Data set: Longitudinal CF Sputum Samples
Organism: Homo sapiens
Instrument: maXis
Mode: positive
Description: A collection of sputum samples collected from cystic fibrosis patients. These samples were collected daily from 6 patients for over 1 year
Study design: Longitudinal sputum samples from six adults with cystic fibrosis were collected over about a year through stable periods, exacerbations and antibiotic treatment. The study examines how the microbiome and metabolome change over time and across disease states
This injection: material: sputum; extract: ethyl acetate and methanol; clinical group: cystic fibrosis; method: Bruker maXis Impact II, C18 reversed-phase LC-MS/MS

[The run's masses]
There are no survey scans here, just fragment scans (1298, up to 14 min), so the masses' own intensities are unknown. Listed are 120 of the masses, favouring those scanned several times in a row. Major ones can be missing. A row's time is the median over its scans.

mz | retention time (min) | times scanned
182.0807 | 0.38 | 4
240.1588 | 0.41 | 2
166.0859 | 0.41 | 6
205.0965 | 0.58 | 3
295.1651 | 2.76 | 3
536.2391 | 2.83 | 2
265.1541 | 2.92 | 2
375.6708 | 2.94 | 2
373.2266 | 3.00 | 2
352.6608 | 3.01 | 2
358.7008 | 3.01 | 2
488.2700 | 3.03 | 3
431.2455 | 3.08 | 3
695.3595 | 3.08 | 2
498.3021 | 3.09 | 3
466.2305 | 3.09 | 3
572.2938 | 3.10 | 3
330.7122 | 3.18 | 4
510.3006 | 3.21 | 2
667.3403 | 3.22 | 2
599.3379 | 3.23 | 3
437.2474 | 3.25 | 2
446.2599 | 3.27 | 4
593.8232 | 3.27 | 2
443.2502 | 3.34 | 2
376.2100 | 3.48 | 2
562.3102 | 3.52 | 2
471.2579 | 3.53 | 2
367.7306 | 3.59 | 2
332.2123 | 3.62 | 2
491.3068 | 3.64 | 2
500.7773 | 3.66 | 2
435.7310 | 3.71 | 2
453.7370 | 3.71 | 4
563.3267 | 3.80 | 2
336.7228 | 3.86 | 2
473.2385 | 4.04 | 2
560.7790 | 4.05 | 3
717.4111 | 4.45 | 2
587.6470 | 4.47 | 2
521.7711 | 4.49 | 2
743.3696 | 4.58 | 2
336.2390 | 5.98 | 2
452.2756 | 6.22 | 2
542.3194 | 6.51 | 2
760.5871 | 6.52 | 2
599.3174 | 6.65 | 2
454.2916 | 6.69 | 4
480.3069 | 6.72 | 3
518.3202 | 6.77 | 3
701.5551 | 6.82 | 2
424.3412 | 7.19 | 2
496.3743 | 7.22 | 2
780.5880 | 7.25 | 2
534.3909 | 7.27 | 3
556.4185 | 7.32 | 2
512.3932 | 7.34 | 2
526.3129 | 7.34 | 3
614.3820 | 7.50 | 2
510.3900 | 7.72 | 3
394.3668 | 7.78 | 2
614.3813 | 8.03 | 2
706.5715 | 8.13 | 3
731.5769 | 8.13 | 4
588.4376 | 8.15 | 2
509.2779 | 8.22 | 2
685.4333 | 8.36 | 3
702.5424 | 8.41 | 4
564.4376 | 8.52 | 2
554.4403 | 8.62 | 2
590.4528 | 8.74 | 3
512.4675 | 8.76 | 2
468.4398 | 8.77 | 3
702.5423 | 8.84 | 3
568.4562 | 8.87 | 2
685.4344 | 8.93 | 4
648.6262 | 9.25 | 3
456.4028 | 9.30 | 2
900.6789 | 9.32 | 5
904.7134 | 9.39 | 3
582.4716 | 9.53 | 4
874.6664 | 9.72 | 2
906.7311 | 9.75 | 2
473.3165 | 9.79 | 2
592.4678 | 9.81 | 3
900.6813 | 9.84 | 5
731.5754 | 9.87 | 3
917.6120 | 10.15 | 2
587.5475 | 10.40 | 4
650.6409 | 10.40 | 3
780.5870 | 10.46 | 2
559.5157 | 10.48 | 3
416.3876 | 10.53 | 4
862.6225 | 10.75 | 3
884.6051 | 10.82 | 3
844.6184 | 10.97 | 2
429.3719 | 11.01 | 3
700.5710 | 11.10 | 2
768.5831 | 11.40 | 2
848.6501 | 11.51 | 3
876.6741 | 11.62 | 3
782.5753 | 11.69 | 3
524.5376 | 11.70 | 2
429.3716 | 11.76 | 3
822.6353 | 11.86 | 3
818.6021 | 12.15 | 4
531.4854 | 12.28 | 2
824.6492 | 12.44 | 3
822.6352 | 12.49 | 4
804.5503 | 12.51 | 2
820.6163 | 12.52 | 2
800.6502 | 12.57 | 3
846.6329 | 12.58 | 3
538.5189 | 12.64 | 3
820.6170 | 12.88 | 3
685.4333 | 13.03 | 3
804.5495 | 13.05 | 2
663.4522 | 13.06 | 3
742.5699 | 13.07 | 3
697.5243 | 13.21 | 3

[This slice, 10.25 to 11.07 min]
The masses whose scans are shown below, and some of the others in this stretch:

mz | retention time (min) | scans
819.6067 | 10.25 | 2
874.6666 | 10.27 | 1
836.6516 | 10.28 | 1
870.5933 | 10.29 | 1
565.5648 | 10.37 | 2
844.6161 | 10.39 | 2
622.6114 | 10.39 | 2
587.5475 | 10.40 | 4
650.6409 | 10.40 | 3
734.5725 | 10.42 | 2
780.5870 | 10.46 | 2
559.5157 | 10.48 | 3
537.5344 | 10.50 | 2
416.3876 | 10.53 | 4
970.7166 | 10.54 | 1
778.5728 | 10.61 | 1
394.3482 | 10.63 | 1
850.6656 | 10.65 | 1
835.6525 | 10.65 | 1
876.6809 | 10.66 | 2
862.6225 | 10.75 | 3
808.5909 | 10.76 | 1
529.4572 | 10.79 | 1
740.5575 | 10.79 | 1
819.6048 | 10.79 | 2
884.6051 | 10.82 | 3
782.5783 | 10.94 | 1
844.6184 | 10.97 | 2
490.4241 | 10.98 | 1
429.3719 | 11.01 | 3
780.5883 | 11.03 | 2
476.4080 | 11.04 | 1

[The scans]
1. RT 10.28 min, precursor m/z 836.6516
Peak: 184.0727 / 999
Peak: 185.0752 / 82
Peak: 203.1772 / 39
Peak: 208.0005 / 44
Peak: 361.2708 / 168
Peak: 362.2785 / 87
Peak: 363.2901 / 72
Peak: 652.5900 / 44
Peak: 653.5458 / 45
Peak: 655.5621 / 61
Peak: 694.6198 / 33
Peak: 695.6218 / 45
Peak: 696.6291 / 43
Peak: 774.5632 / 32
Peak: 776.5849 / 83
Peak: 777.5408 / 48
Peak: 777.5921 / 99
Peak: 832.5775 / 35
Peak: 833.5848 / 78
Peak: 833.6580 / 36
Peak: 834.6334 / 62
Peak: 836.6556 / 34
Fragment formulas: 696.6291 C46H82NO3+, 655.5621 C43H75O4+, 653.5458 C36H78O7P+, 208.0005 C5H7NO6P+. Ion formula probably C49H91NO7P+.

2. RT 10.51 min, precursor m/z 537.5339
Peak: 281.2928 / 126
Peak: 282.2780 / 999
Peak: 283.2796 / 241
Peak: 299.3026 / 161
Likely formula C34H68N2O2 ([M+H]+, ion C34H69N2O2+). A better scan would help confirm this.
Structure candidates for C34H68N2O2 [M+H]+, most likely first:
N-[2-(hexadecanoylamino)ethyl]hexadecanamide, CCCCCCCCCCCCCCCC(=O)NCCNC(=O)CCCCCCCCCCCCCCC (45%)
other (55%)

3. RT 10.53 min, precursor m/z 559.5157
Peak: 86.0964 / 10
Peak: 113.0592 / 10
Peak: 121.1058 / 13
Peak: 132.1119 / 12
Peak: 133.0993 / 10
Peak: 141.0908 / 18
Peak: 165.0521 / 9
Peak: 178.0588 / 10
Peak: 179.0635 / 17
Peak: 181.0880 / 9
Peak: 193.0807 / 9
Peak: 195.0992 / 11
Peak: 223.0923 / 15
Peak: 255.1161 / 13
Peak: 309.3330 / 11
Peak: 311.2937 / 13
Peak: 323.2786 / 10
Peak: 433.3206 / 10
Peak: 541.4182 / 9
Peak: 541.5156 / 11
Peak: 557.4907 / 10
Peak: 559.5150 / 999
Comes out with scan 2, and together they fit one molecule, C34H68N2O2, as [M+H]+ there and [M+Na]+ here. The ion is then C34H68N2NaO2+.

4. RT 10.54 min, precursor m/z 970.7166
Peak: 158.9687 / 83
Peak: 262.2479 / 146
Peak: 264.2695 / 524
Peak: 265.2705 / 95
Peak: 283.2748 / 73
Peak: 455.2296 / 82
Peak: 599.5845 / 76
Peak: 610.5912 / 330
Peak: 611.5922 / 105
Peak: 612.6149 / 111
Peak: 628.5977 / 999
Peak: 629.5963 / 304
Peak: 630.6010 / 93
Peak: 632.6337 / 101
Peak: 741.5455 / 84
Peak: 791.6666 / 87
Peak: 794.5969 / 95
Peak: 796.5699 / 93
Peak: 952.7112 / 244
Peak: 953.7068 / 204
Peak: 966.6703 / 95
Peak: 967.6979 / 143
Probably Hex2Cer 42:3;O2, C54H99NO13, as [M+H]+.

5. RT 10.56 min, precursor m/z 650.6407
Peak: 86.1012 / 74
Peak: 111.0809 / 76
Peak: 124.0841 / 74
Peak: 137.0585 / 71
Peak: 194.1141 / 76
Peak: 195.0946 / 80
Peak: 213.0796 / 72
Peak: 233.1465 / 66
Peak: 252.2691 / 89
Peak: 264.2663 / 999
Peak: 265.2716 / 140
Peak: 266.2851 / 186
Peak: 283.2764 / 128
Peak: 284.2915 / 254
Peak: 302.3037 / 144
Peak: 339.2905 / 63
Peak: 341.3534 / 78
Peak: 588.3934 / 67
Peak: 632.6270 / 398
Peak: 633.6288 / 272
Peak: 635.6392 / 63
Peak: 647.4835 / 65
Ion formula probably C42H84NO3+.

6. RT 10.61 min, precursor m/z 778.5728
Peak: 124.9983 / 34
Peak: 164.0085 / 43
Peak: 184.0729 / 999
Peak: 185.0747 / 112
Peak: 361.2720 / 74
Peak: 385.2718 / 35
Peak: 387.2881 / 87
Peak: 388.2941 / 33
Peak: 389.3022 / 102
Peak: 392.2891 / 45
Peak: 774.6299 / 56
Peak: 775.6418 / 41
Assigned product ions: 387.2881 C25H39O3+, 361.2720 C23H37O3+. Ion formula probably C45H81NO7P+.

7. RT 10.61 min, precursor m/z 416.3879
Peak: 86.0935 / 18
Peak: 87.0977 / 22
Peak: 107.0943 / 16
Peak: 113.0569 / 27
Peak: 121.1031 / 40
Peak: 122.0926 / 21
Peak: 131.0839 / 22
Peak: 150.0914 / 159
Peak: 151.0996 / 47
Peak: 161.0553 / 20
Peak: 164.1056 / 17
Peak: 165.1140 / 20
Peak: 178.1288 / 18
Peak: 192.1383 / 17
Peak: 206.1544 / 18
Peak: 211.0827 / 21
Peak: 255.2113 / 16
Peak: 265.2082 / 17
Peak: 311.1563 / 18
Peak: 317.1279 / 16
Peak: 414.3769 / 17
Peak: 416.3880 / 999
Ion formula probably C28H50NO+.

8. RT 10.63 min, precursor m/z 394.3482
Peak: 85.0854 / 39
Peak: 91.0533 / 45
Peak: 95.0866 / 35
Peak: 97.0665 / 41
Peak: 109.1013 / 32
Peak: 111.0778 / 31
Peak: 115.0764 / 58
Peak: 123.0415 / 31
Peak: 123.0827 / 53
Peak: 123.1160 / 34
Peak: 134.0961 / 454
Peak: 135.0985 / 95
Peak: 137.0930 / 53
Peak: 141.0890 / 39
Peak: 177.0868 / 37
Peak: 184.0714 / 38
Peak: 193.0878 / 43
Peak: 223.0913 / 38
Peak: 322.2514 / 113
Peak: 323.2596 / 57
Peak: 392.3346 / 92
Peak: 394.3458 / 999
Small ions: 134.0961 C9H12N+, 123.1160 C9H15+, 109.1013 C8H13+.

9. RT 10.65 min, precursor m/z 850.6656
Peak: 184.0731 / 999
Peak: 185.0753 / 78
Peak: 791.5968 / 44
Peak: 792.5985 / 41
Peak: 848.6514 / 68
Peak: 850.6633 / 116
Likely formula C50H92NO7P ([M+H]+, ion C50H93NO7P+).

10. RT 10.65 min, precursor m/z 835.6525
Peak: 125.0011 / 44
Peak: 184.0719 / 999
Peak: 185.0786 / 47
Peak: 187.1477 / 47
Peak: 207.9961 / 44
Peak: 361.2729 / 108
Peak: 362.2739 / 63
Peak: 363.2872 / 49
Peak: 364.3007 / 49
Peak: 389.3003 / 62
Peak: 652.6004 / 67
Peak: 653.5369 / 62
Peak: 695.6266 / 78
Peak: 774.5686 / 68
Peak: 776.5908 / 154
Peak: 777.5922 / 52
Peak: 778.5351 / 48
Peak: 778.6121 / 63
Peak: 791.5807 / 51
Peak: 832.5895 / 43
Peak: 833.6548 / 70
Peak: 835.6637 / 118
Tentatively the lipid PS O-39:1 (C45H88NO9P, [M+NH4]+). A better scan would help confirm this.

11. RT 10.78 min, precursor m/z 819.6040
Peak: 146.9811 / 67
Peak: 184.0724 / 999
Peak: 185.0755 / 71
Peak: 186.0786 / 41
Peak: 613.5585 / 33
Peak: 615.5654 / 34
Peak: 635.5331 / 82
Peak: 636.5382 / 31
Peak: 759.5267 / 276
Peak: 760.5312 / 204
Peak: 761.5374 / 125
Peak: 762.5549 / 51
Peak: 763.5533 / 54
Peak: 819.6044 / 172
Tentatively the lipid PC O-40:7 (C48H84NO7P, [M+H]+). What was isolated is the M+1 isotope of that ion.

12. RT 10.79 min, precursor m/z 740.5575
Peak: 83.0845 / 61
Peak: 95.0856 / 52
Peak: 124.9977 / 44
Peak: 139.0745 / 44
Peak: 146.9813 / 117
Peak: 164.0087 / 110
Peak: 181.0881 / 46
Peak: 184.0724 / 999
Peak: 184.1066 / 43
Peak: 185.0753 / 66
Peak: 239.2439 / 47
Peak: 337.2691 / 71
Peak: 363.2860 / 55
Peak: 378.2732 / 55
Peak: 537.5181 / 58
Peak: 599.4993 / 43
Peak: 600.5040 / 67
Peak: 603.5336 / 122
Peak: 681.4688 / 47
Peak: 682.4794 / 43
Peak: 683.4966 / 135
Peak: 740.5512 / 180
Probably PC O-34:4, C42H78NO7P, as [M+H]+.

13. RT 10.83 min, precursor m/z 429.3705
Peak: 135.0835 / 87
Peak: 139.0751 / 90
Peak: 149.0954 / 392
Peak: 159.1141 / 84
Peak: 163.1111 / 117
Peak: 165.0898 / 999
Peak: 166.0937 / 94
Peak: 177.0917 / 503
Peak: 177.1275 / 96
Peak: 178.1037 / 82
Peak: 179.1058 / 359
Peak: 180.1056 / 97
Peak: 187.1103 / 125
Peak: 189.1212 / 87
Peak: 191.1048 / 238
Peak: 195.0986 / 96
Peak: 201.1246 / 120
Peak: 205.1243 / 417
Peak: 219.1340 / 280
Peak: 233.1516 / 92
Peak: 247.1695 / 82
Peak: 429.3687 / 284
Ion formula probably C29H49O2+.

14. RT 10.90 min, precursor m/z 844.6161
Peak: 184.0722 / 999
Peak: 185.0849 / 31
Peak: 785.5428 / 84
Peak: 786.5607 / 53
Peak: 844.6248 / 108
Tentatively the lipid PC O-42:8 (C50H86NO7P, [M+H]+). A better scan would help confirm this.

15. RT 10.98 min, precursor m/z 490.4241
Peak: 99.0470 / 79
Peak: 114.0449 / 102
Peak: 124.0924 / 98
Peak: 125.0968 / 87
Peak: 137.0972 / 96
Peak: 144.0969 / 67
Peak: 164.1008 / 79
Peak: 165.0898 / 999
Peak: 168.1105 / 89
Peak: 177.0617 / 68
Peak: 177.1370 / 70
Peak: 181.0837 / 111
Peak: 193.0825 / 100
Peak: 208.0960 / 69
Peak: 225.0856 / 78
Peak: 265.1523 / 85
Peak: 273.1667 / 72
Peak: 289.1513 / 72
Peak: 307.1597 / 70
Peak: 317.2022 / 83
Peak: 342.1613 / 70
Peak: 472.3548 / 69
Peaks explained: 208.0960 C11H14NO3+, 165.0898 C10H13O2+. [M+NH4]+ of C31H52O3; a weak lead is alpha-TOCHOPHERYL ACETATE, CC(=O)Oc1c(C)c(C)c2c(c1C)CCC(C)(CCCC(C)CCCC(C)CCCC(C)C)O2 or something close to it.

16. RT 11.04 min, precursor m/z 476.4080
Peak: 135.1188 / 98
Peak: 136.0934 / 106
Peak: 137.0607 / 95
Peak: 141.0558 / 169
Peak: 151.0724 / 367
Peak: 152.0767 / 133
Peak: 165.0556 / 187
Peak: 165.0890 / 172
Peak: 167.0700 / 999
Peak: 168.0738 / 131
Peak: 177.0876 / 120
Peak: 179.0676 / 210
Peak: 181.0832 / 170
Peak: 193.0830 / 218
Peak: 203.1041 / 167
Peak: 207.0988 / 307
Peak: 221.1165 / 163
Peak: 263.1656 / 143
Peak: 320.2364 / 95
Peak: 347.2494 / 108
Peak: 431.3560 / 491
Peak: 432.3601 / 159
Ion formula probably C30H54NO3+.

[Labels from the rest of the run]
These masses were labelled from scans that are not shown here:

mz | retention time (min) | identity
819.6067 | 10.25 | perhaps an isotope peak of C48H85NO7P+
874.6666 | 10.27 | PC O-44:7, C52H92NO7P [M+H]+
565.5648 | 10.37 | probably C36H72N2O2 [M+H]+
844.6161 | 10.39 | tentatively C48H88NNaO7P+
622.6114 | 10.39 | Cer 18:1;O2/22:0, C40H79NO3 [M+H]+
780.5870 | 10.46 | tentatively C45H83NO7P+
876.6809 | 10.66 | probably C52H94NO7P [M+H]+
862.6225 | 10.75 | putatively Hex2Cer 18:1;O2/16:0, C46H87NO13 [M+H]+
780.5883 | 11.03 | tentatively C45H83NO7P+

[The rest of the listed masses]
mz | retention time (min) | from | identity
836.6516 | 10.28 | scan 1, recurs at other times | tentatively C49H91NO7P+ (perhaps background, or a peak's tail)
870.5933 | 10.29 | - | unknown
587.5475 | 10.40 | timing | probably [M+Na]+ of the molecule that gives 565.5648 (C36H72N2O2)
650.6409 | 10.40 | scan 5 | tentatively C42H84NO3+
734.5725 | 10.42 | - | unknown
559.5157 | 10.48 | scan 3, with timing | probably [M+Na]+ of the molecule that gives 537.5344 (C34H68N2O2)
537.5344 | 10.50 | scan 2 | probably C34H68N2O2 [M+H]+
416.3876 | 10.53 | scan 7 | tentatively C28H50NO+
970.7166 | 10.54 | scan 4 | likely Hex2Cer 42:3;O2, C54H99NO13 [M+H]+
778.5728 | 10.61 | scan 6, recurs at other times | tentatively C45H81NO7P+ (perhaps background, or a peak's tail)
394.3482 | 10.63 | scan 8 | unknown
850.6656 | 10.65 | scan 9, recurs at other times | probably C50H92NO7P [M+H]+ (perhaps background, or a peak's tail)
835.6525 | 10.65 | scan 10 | tentatively PS O-39:1, C45H88NO9P [M+NH4]+
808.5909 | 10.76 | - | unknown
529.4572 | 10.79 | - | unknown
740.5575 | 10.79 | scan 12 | likely PC O-34:4, C42H78NO7P [M+H]+
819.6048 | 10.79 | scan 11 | perhaps an isotope peak of C48H85NO7P+
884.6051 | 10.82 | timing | probably [M+Na]+ of the molecule that gives 862.6225 (putatively Hex2Cer 18:1;O2/16:0)
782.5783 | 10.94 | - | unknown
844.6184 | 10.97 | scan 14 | tentatively PC O-42:8, C50H86NO7P [M+H]+
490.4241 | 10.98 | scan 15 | tentatively alpha-TOCHOPHERYL ACETATE or an isomer, C31H52O3 [M+NH4]+
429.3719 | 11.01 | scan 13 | tentatively C29H49O2+
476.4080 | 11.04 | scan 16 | tentatively C30H54NO3+

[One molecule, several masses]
- At 10.37 min, 2 masses probably come from one molecule, C36H72N2O2: 565.5648 [M+H]+ and 587.5475 [M+Na]+.
- At 10.50 min, 2 masses probably come from one molecule, C34H68N2O2: 537.5344 [M+H]+ and 559.5157 [M+Na]+.
- At 10.75 min, 2 masses probably come from one molecule, putatively Hex2Cer 18:1;O2/16:0 (C46H87NO13): 862.6225 [M+H]+ and 884.6051 [M+Na]+.